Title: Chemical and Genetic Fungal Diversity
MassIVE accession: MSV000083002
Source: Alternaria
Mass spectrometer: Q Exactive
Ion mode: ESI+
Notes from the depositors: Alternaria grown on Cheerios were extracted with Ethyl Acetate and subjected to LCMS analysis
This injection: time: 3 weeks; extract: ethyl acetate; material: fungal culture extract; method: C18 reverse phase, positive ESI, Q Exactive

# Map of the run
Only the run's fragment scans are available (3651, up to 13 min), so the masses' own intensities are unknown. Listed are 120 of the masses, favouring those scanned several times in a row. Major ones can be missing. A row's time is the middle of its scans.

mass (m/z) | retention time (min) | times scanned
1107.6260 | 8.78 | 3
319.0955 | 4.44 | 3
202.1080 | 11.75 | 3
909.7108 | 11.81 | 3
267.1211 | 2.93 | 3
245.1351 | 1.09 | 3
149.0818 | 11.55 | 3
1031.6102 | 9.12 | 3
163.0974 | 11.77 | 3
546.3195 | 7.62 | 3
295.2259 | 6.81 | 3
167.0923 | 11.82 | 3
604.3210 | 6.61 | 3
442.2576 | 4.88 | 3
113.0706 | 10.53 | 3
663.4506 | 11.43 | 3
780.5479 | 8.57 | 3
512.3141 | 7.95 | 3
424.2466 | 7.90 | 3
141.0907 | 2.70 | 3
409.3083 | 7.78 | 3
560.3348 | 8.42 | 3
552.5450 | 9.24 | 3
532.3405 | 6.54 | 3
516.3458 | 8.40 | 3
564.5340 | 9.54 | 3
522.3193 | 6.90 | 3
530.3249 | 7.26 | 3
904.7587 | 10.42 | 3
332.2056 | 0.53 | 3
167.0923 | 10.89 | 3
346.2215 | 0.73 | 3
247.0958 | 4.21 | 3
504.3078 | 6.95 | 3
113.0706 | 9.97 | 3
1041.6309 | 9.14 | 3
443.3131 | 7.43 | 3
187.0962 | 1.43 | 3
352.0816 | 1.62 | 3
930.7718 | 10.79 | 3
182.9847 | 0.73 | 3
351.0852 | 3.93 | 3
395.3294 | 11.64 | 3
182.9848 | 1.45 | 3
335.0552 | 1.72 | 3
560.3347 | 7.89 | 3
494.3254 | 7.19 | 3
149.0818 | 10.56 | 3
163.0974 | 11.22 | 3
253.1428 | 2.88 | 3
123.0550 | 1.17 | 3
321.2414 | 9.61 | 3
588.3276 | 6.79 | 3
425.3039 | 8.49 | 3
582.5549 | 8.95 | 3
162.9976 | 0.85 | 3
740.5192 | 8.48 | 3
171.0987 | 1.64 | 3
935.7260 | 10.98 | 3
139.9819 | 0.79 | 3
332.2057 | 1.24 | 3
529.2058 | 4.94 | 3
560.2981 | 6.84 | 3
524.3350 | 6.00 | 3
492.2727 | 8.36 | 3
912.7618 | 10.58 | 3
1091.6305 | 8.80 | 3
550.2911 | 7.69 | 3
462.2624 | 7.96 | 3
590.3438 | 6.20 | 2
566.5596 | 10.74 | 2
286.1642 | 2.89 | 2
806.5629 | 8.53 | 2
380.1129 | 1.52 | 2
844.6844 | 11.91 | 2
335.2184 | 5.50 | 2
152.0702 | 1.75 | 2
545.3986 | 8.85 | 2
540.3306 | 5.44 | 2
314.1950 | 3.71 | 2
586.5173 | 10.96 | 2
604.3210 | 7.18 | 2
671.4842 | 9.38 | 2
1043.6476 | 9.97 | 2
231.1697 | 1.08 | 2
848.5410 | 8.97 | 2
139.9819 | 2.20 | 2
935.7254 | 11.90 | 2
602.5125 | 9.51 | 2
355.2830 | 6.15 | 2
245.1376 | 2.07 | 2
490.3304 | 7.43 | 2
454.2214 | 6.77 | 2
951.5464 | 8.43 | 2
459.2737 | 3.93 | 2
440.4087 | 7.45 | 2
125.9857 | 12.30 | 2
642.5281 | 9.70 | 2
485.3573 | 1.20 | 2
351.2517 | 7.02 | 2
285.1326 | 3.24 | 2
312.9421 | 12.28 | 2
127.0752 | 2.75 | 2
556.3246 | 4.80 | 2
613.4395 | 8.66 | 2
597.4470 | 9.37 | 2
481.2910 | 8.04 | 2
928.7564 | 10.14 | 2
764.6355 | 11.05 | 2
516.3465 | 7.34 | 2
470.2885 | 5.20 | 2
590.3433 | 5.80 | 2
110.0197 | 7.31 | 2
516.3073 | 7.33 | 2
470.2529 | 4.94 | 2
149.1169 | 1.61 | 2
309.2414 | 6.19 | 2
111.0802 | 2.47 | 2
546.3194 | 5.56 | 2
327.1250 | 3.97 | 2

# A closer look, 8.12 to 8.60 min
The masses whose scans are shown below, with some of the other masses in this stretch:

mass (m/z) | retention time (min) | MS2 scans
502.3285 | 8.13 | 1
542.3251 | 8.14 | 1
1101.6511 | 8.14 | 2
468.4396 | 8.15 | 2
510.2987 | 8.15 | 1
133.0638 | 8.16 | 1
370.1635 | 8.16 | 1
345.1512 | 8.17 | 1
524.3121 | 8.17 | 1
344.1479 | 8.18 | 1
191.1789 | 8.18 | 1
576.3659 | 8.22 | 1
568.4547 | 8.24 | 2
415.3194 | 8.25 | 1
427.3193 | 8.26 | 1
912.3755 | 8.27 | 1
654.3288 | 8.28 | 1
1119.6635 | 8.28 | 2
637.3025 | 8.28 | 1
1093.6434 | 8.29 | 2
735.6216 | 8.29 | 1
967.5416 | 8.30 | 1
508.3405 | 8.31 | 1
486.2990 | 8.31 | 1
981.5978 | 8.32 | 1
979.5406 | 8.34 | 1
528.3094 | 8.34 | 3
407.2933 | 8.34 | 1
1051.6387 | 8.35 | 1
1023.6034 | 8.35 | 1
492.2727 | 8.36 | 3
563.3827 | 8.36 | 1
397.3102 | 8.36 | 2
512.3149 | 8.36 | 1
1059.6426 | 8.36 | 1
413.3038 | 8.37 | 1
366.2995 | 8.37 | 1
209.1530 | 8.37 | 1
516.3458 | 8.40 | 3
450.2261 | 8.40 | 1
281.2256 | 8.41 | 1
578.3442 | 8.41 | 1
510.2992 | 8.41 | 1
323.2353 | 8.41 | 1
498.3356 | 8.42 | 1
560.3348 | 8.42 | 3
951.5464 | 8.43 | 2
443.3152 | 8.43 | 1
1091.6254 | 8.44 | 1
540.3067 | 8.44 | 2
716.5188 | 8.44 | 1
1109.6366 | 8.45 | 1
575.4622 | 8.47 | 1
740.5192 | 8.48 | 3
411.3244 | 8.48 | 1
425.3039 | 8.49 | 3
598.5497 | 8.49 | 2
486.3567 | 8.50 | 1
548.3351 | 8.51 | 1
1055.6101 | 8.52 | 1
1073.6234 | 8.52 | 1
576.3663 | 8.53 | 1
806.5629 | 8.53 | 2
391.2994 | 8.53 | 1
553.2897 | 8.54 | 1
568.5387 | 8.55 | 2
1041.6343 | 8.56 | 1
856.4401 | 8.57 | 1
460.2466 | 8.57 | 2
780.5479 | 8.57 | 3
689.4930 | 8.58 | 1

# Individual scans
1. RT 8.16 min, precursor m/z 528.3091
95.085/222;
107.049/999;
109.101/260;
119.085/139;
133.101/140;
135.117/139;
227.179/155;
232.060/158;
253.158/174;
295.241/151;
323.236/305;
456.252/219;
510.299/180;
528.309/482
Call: C34H42NO4+; most likely C34H41NO4 as [M+H]+. No structure assigned.
Peak assignments: m/z 528.309 C34H42NO4+ precursor | m/z 510.299 C34H40NO3+ (loss of H2O) | m/z 456.252 C30H34NO3+ (loss of C4H8O) | m/z 323.236 C23H31O+ | m/z 295.241 C22H31+ | m/z 253.158 C18H21O+ | m/z 232.060 C12H10NO4+ | m/z 227.179 C17H23+ | m/z 135.117 C10H15+ | m/z 119.085 C9H11+ | m/z 109.101 C8H13+ | m/z 107.049 C7H7O+ | m/z 95.085 C7H11+

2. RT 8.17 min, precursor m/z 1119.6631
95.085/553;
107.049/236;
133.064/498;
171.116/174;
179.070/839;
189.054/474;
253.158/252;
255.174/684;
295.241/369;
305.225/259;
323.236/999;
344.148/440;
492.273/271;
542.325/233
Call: Low-mass fragments fit 171.116 C13H15+, 107.049 C7H7O+, 95.085 C7H11+. No formula scored well. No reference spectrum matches.

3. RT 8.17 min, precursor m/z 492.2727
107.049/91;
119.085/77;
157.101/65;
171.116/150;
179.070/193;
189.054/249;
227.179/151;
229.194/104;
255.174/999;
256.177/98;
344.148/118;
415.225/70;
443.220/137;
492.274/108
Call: Ion formula probably C30H38NO5+.
Peak assignments: m/z 492.274 C30H38NO5+ precursor | m/z 443.220 C29H31O4+ | m/z 415.225 C28H31O3+ (loss of C2H7NO2) | m/z 344.148 C19H22NO5+ | m/z 255.174 C18H23O+ | m/z 229.194 C17H25+ | m/z 227.179 C17H23+ | m/z 189.054 C11H9O3+ | m/z 179.070 C10H11O3+ | m/z 171.116 C13H15+ | m/z 157.101 C12H13+ | m/z 119.085 C9H11+ | m/z 107.049 C7H7O+

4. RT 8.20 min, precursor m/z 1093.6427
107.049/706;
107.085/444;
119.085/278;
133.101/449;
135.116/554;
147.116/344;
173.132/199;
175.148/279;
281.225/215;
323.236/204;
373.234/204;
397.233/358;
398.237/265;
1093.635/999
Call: Low-mass fragments fit 173.132 C13H17+, 135.116 C10H15+, 119.085 C9H11+, 107.085 C8H11+, 107.049 C7H7O+. No formula scored well. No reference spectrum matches.

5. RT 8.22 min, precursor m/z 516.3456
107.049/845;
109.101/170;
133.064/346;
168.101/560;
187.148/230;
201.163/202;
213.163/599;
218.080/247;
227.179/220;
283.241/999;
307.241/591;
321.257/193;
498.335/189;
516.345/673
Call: The ion is best explained as C34H46NO3+.
Peak assignments: m/z 516.345 C34H46NO3+ precursor | m/z 498.335 C34H44NO2+ (loss of H2O) | m/z 321.257 C24H33+ | m/z 307.241 C23H31+ | m/z 283.241 C21H31+ | m/z 227.179 C17H23+ | m/z 218.080 C12H12NO3+ | m/z 213.163 C16H21+ | m/z 201.163 C15H21+ | m/z 187.148 C14H19+ | m/z 168.101 C9H14NO2+ | m/z 133.064 C9H9O+ | m/z 109.101 C8H13+ | m/z 107.049 C7H7O+

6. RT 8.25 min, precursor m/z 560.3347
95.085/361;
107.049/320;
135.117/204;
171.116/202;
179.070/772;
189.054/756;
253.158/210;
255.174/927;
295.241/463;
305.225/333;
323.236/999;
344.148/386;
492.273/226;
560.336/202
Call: Ion formula probably C35H46NO5+. This scan alone may not settle the call.
Peak assignments: m/z 560.336 C35H46NO5+ precursor | m/z 492.273 C30H38NO5+ (loss of C5H8) | m/z 344.148 C19H22NO5+ | m/z 323.236 C23H31O+ | m/z 305.225 C23H29+ | m/z 295.241 C22H31+ | m/z 255.174 C18H23O+ | m/z 253.158 C18H21O+ | m/z 189.054 C11H9O3+ | m/z 179.070 C10H11O3+ | m/z 171.116 C13H15+ | m/z 135.117 C10H15+ | m/z 107.049 C7H7O+ | m/z 95.085 C7H11+

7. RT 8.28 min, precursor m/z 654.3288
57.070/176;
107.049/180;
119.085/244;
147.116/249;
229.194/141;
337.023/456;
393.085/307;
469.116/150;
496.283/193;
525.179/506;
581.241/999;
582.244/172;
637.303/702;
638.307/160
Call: [M+NH4]+ of C33H50O8P2; best candidate, uncertain: CC(C)(C)c1ccc(OP2(=O)OCC3(CO2)COP(=O)(Oc2ccc(C(C)(C)C)cc2C(C)(C)C)OC3)c(C(C)(C)C)c1.
Peak assignments: m/z 637.303 C33H51O8P2+ (loss of NH3) | m/z 581.241 C29H43O8P2+ (loss of C4H11N) | m/z 525.179 C25H35O8P2+ | m/z 469.116 C21H27O8P2+ | m/z 393.085 C15H23O8P2+ | m/z 337.023 C11H15O8P2+ | m/z 229.194 C17H25+ | m/z 119.085 C9H11+ | m/z 107.049 C7H7O+ | m/z 57.070 C4H9+
Candidates for C33H50O8P2 [M+NH4]+, with the chance of each: CC(C)(C)c1ccc(OP2(=O)OCC3(CO2)COP(=O)(Oc2ccc(C(C)(C)C)cc2C(C)(C)C)OC3)c(C(C)(C)C)c1, p=0.61 | none of these, p=0.39

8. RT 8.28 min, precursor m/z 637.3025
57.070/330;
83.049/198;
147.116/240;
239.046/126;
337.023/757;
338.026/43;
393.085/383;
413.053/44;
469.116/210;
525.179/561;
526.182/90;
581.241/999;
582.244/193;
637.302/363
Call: Appears at about the same time as scan 7, and the two masses fit one molecule, C33H50O8P2, as [M+NH4]+ there and [M+H]+ here. The ion is then C33H51O8P2+.
Peak assignments: m/z 637.302 C33H51O8P2+ precursor | m/z 581.241 C29H43O8P2+ (loss of C4H8) | m/z 525.179 C25H35O8P2+ | m/z 469.116 C21H27O8P2+ | m/z 413.053 C17H19O8P2+ | m/z 393.085 C15H23O8P2+ | m/z 337.023 C11H15O8P2+ | m/z 239.046 C11H12O4P+ | m/z 83.049 C5H7O+ | m/z 57.070 C4H9+

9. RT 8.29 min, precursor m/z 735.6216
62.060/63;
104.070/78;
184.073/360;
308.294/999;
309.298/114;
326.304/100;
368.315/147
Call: Low-mass fragments fit 104.070 C4H10NO2+, 62.060 C2H8NO+. No formula scored well. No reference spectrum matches.

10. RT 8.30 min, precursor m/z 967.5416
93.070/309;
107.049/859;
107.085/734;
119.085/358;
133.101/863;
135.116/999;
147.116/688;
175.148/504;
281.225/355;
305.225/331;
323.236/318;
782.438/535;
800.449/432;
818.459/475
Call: Low-mass fragments fit 135.116 C10H15+, 119.085 C9H11+, 107.085 C8H11+, 107.049 C7H7O+, 93.070 C7H9+. No formula scored well. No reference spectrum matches.

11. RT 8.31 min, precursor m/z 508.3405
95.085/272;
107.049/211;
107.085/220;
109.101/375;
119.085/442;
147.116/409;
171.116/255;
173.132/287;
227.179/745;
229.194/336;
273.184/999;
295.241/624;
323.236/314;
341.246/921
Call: Formula candidates: C32H46NO4+ 0.89. Assuming C32H46NO4+: assigned ions: 341.246 C23H33O2+, 323.236 C23H31O+, 295.241 C22H31+, 273.184 C18H25O2+, 229.194 C17H25+, 227.179 C17H23+, 173.132 C13H17+, 171.116 C13H15+, 119.085 C9H11+, 109.101 C8H13+, 107.085 C8H11+, 107.049 C7H7O+, 95.085 C7H11+. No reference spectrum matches.

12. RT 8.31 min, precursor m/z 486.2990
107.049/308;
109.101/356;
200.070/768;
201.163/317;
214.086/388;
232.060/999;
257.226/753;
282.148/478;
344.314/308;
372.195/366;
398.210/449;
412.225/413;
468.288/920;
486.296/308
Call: Precursor loses H2O to 468.288. Low-mass fragments fit 109.101 C8H13+, 107.049 C7H7O+. No formula scored well. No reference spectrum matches.

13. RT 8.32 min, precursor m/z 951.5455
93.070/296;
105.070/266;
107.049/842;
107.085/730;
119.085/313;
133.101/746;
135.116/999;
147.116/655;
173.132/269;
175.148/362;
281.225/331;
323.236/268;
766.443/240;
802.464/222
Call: Low-mass fragments fit 173.132 C13H17+, 135.116 C10H15+, 119.085 C9H11+, 107.085 C8H11+, 107.049 C7H7O+, 105.070 C8H9+, 93.070 C7H9+. No formula scored well. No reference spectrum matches.

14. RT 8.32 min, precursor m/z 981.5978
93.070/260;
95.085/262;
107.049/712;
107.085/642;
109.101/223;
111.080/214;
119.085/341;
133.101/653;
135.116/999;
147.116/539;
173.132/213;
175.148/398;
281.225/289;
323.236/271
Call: Low-mass fragments fit 173.132 C13H17+, 135.116 C10H15+, 119.085 C9H11+, 111.080 C7H11O+, 109.101 C8H13+, 107.085 C8H11+, 107.049 C7H7O+, 95.085 C7H11+, 93.070 C7H9+. No formula scored well. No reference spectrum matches.

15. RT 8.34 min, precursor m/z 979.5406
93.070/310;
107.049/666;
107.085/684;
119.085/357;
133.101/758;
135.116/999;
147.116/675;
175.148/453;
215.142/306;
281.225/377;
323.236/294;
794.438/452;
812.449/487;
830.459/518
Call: Low-mass fragments fit 135.116 C10H15+, 119.085 C9H11+, 107.085 C8H11+, 107.049 C7H7O+, 93.070 C7H9+. No formula scored well. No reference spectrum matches.

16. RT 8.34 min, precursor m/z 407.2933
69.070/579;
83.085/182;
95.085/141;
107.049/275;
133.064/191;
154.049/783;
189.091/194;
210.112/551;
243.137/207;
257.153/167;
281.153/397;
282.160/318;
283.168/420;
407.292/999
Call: C28H39O2+; most likely C28H38O2 as [M+H]+. No structure assigned.
Peak assignments: m/z 407.292 C28H39O2+ precursor | m/z 283.168 C19H23O2+ | m/z 282.160 C19H22O2+• | m/z 281.153 C19H21O2+ | m/z 257.153 C17H21O2+ | m/z 243.137 C16H19O2+ | m/z 189.091 C12H13O2+ | m/z 133.064 C9H9O+ | m/z 107.049 C7H7O+ | m/z 95.085 C7H11+ | m/z 83.085 C6H11+ | m/z 69.070 C5H9+

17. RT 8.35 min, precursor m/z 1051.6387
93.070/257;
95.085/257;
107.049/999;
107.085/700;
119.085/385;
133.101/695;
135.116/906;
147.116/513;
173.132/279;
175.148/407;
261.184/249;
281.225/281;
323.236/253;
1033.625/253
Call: Low-mass fragments fit 173.132 C13H17+, 135.116 C10H15+, 119.085 C9H11+, 107.085 C8H11+, 107.049 C7H7O+, 95.085 C7H11+, 93.070 C7H9+. No formula scored well. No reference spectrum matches.

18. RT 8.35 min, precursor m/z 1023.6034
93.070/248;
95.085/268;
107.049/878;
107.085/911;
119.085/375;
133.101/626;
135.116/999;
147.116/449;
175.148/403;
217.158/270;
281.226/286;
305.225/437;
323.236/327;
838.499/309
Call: Low-mass fragments fit 135.116 C10H15+, 119.085 C9H11+, 107.085 C8H11+, 107.049 C7H7O+, 95.085 C7H11+, 93.070 C7H9+. No formula scored well. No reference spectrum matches.

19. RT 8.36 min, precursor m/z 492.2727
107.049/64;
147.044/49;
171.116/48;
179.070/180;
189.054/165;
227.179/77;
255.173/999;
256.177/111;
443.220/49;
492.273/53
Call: Ion formula probably C30H38NO5+.
Peak assignments: m/z 492.273 C30H38NO5+ precursor | m/z 443.220 C29H31O4+ | m/z 255.173 C18H23O+ | m/z 227.179 C17H23+ | m/z 189.054 C11H9O3+ | m/z 179.070 C10H11O3+ | m/z 171.116 C13H15+ | m/z 147.044 C9H7O2+ | m/z 107.049 C7H7O+

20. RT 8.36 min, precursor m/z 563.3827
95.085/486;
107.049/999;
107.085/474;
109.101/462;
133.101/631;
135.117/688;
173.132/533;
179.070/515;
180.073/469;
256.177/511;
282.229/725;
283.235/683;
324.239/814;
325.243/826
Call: Low-mass fragments fit 173.132 C13H17+, 135.117 C10H15+, 109.101 C8H13+, 107.085 C8H11+, 107.049 C7H7O+, 95.085 C7H11+. No formula scored well. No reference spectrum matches.

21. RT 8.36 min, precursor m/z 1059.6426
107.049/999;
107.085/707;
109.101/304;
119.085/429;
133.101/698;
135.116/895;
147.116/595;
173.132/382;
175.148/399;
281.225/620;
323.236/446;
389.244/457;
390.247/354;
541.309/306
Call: Low-mass fragments fit 173.132 C13H17+, 135.116 C10H15+, 119.085 C9H11+, 109.101 C8H13+, 107.085 C8H11+, 107.049 C7H7O+. No formula scored well. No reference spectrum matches.

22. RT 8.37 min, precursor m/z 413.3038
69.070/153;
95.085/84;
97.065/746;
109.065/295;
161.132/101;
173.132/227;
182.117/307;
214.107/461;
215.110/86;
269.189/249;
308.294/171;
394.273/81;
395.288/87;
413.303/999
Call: Ion formula probably C27H41O3+.
Peak assignments: m/z 413.303 C27H41O3+ precursor | m/z 269.189 C19H25O+ | m/z 173.132 C13H17+ | m/z 161.132 C12H17+ | m/z 109.065 C7H9O+ | m/z 97.065 C6H9O+ | m/z 95.085 C7H11+ | m/z 69.070 C5H9+
Candidates for C27H40O3 [M+H]+, with the chance of each: spirost-4-en-3-one, CC1CCC2(OC1)OC1CC3C4CCC5=CC(=O)CCC5(C)C4CCC3(C)C1C2C, p=0.44 | none of these, p=0.56

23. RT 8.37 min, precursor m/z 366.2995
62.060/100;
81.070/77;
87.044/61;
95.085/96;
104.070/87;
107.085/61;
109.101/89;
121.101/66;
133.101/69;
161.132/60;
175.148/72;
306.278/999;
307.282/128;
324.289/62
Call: C22H40NO3+; most likely C22H39NO3 as [M+H]+. No structure assigned. Likely class: Fatty Acyls.
Peak assignments: m/z 324.289 C20H38NO2+ (loss of C2H2O) | m/z 306.278 C20H36NO+ (loss of C2H4O2) | m/z 175.148 C13H19+ | m/z 161.132 C12H17+ | m/z 109.101 C8H13+ | m/z 107.085 C8H11+ | m/z 104.070 C4H10NO2+ | m/z 95.085 C7H11+ | m/z 87.044 C4H7O2+ | m/z 81.070 C6H9+ | m/z 62.060 C2H8NO+
Candidates for C22H39NO3 [M+H]+, with the chance of each: CCCCCC=CCC=CCCCCCCCC(=O)NCCOC(C)=O (in silico), p=0.22 | none of these, p=0.78

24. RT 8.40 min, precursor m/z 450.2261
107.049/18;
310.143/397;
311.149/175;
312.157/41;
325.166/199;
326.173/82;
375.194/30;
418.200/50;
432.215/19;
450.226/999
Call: Ion formula probably C27H32NO5+.
Peak assignments: m/z 450.226 C27H32NO5+ precursor | m/z 432.215 C27H30NO4+ (loss of H2O) | m/z 418.200 C26H28NO4+ (loss of CH4O) | m/z 375.194 C25H27O3+ (loss of C2H5NO2) | m/z 325.166 C20H23NO3+• | m/z 310.143 C19H20NO3+ | m/z 107.049 C7H7O+

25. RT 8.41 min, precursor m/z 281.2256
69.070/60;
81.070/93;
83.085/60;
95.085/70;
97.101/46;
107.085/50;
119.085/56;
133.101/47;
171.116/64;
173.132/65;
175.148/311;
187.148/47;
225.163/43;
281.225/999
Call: Ion formula probably C21H29+.
Peak assignments: m/z 281.225 C21H29+ precursor | m/z 225.163 C17H21+ (loss of C4H8) | m/z 187.148 C14H19+ (loss of C7H10) | m/z 175.148 C13H19+ | m/z 173.132 C13H17+ | m/z 171.116 C13H15+ | m/z 119.085 C9H11+ | m/z 107.085 C8H11+ | m/z 97.101 C7H13+ | m/z 95.085 C7H11+ | m/z 83.085 C6H11+ | m/z 81.070 C6H9+ | m/z 69.070 C5H9+

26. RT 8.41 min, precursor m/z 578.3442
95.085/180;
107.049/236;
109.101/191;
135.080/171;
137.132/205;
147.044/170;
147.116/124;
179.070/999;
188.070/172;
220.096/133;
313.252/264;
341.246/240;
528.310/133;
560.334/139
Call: Ion formula probably C35H48NO6+. This ion alone may not settle the call.
Peak assignments: m/z 560.334 C35H46NO5+ (loss of H2O) | m/z 528.310 C34H42NO4+ | m/z 341.246 C23H33O2+ | m/z 313.252 C22H33O+ | m/z 220.096 C12H14NO3+ | m/z 188.070 C11H10NO2+ | m/z 179.070 C10H11O3+ | m/z 147.044 C9H7O2+ | m/z 137.132 C10H17+ | m/z 135.080 C9H11O+ | m/z 109.101 C8H13+ | m/z 107.049 C7H7O+ | m/z 95.085 C7H11+

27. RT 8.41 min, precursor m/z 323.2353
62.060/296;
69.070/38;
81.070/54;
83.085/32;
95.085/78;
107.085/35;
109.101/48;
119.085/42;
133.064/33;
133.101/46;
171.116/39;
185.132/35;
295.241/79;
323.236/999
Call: Ion formula probably C23H31O+. May be an in-source fragment.
Peak assignments: m/z 323.236 C23H31O+ precursor | m/z 295.241 C22H31+ (loss of CO) | m/z 185.132 C14H17+ | m/z 171.116 C13H15+ | m/z 133.064 C9H9O+ | m/z 119.085 C9H11+ | m/z 109.101 C8H13+ | m/z 107.085 C8H11+ | m/z 95.085 C7H11+ | m/z 83.085 C6H11+ | m/z 81.070 C6H9+ | m/z 69.070 C5H9+

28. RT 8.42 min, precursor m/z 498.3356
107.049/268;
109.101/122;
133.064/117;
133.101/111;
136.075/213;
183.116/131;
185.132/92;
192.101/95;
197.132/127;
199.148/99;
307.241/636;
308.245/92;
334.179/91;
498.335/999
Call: Formula candidates: C34H44NO2+ 0.77. Assuming C34H44NO2+: fragments: 334.179 C22H24NO2+, 307.241 C23H31+, 199.148 C15H19+, 197.132 C15H17+, 192.101 C11H14NO2+, 185.132 C14H17+, 183.116 C14H15+, 136.075 C8H10NO+, 133.064 C9H9O+, 109.101 C8H13+, 107.049 C7H7O+. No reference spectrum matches.

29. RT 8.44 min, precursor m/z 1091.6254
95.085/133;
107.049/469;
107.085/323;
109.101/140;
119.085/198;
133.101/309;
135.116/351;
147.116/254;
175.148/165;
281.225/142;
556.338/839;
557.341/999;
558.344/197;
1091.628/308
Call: Low-mass fragments fit 135.116 C10H15+, 119.085 C9H11+, 109.101 C8H13+, 107.085 C8H11+, 107.049 C7H7O+, 95.085 C7H11+. No formula scored well. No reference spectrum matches.

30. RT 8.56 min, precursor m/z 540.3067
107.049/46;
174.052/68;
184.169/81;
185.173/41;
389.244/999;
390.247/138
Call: Ion formula probably C33H43NNaO4+. This ion alone may not settle the call.
Peak assignments: m/z 389.244 C25H34NaO2+ | m/z 184.169 C11H22NO+ | m/z 174.052 C8H9NNaO2+ | m/z 107.049 C7H7O+

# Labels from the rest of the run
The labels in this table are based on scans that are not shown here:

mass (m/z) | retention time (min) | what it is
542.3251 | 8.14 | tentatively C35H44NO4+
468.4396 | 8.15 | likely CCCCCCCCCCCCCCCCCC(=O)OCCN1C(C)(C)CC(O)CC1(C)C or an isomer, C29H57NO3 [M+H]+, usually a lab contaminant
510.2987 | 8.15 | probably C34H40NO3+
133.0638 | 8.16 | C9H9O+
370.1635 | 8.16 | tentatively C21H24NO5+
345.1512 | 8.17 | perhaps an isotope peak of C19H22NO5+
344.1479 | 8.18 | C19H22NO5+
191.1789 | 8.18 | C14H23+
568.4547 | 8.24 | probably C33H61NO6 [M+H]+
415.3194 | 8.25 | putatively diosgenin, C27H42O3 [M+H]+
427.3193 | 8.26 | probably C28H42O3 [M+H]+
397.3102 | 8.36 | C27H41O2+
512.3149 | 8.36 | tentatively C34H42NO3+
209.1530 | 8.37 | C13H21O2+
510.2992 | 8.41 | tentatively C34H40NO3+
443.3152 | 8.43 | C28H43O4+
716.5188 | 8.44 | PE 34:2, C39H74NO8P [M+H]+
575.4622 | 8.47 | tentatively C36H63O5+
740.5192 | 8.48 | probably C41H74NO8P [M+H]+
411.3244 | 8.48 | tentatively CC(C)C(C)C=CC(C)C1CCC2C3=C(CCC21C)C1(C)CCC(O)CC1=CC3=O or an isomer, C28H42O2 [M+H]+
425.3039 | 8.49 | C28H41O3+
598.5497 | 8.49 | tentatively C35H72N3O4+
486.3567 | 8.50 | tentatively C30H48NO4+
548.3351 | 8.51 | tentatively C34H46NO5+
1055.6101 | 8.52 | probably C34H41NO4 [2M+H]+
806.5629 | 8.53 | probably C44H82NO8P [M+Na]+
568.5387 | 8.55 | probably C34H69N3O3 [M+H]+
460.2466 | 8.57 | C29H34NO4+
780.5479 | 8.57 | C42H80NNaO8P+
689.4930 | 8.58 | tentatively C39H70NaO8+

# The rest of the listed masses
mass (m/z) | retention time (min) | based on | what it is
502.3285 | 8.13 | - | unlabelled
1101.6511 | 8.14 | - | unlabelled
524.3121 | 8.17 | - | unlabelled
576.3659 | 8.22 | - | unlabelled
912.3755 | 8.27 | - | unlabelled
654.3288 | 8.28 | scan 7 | tentatively CC(C)(C)c1ccc(OP2(=O)OCC3(CO2)COP(=O)(Oc2ccc(C(C)(C)C)cc2C(C)(C)C)OC3)c(C(C)(C)C)c1, C33H50O8P2 [M+NH4]+, usually a lab contaminant
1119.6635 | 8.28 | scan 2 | unlabelled
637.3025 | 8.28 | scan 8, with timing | probably [M+H]+ of the molecule that gives 654.3288 (C33H50O8P2), usually a lab contaminant
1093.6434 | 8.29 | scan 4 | unlabelled
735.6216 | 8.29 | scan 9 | unlabelled
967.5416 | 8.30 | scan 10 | unlabelled
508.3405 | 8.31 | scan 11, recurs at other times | unlabelled (perhaps background, or a peak's tail)
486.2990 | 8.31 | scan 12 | unlabelled
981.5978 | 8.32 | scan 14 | unlabelled
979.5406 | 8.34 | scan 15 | unlabelled
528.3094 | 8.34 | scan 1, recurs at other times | probably C34H41NO4 [M+H]+ (perhaps background, or a peak's tail)
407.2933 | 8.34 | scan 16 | probably C28H38O2 [M+H]+
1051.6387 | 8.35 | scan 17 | unlabelled
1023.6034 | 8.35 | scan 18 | unlabelled
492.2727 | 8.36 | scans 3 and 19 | tentatively C30H38NO5+
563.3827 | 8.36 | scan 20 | unlabelled
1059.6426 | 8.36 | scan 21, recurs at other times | unlabelled (perhaps background, or a peak's tail)
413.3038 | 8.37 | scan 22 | tentatively C27H41O3+
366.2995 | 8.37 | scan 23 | probably C22H39NO3 [M+H]+
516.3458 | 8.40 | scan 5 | C34H46NO3+
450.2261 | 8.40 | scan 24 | tentatively C27H32NO5+
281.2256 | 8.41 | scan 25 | tentatively C21H29+
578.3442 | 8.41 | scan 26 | tentatively C35H48NO6+
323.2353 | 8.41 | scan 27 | tentatively C23H31O+
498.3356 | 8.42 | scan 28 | unlabelled
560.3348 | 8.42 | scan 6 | tentatively C35H46NO5+
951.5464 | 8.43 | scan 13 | unlabelled
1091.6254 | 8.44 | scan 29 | unlabelled
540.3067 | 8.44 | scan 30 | tentatively C33H43NNaO4+
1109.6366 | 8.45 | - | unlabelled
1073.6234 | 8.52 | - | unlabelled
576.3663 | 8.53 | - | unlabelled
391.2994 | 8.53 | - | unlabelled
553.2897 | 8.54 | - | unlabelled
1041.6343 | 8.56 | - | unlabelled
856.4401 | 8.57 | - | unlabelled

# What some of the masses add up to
- At 8.28 min, 2 masses probably come from one molecule, tentatively CC(C)(C)c1ccc(OP2(=O)OCC3(CO2)COP(=O)(Oc2ccc(C(C)(C)C)cc2C(C)(C)C)OC3)c(C(C)(C)C)c1 (C33H50O8P2), usually a lab contaminant: 654.3288 [M+NH4]+ and 637.3025 [M+H]+.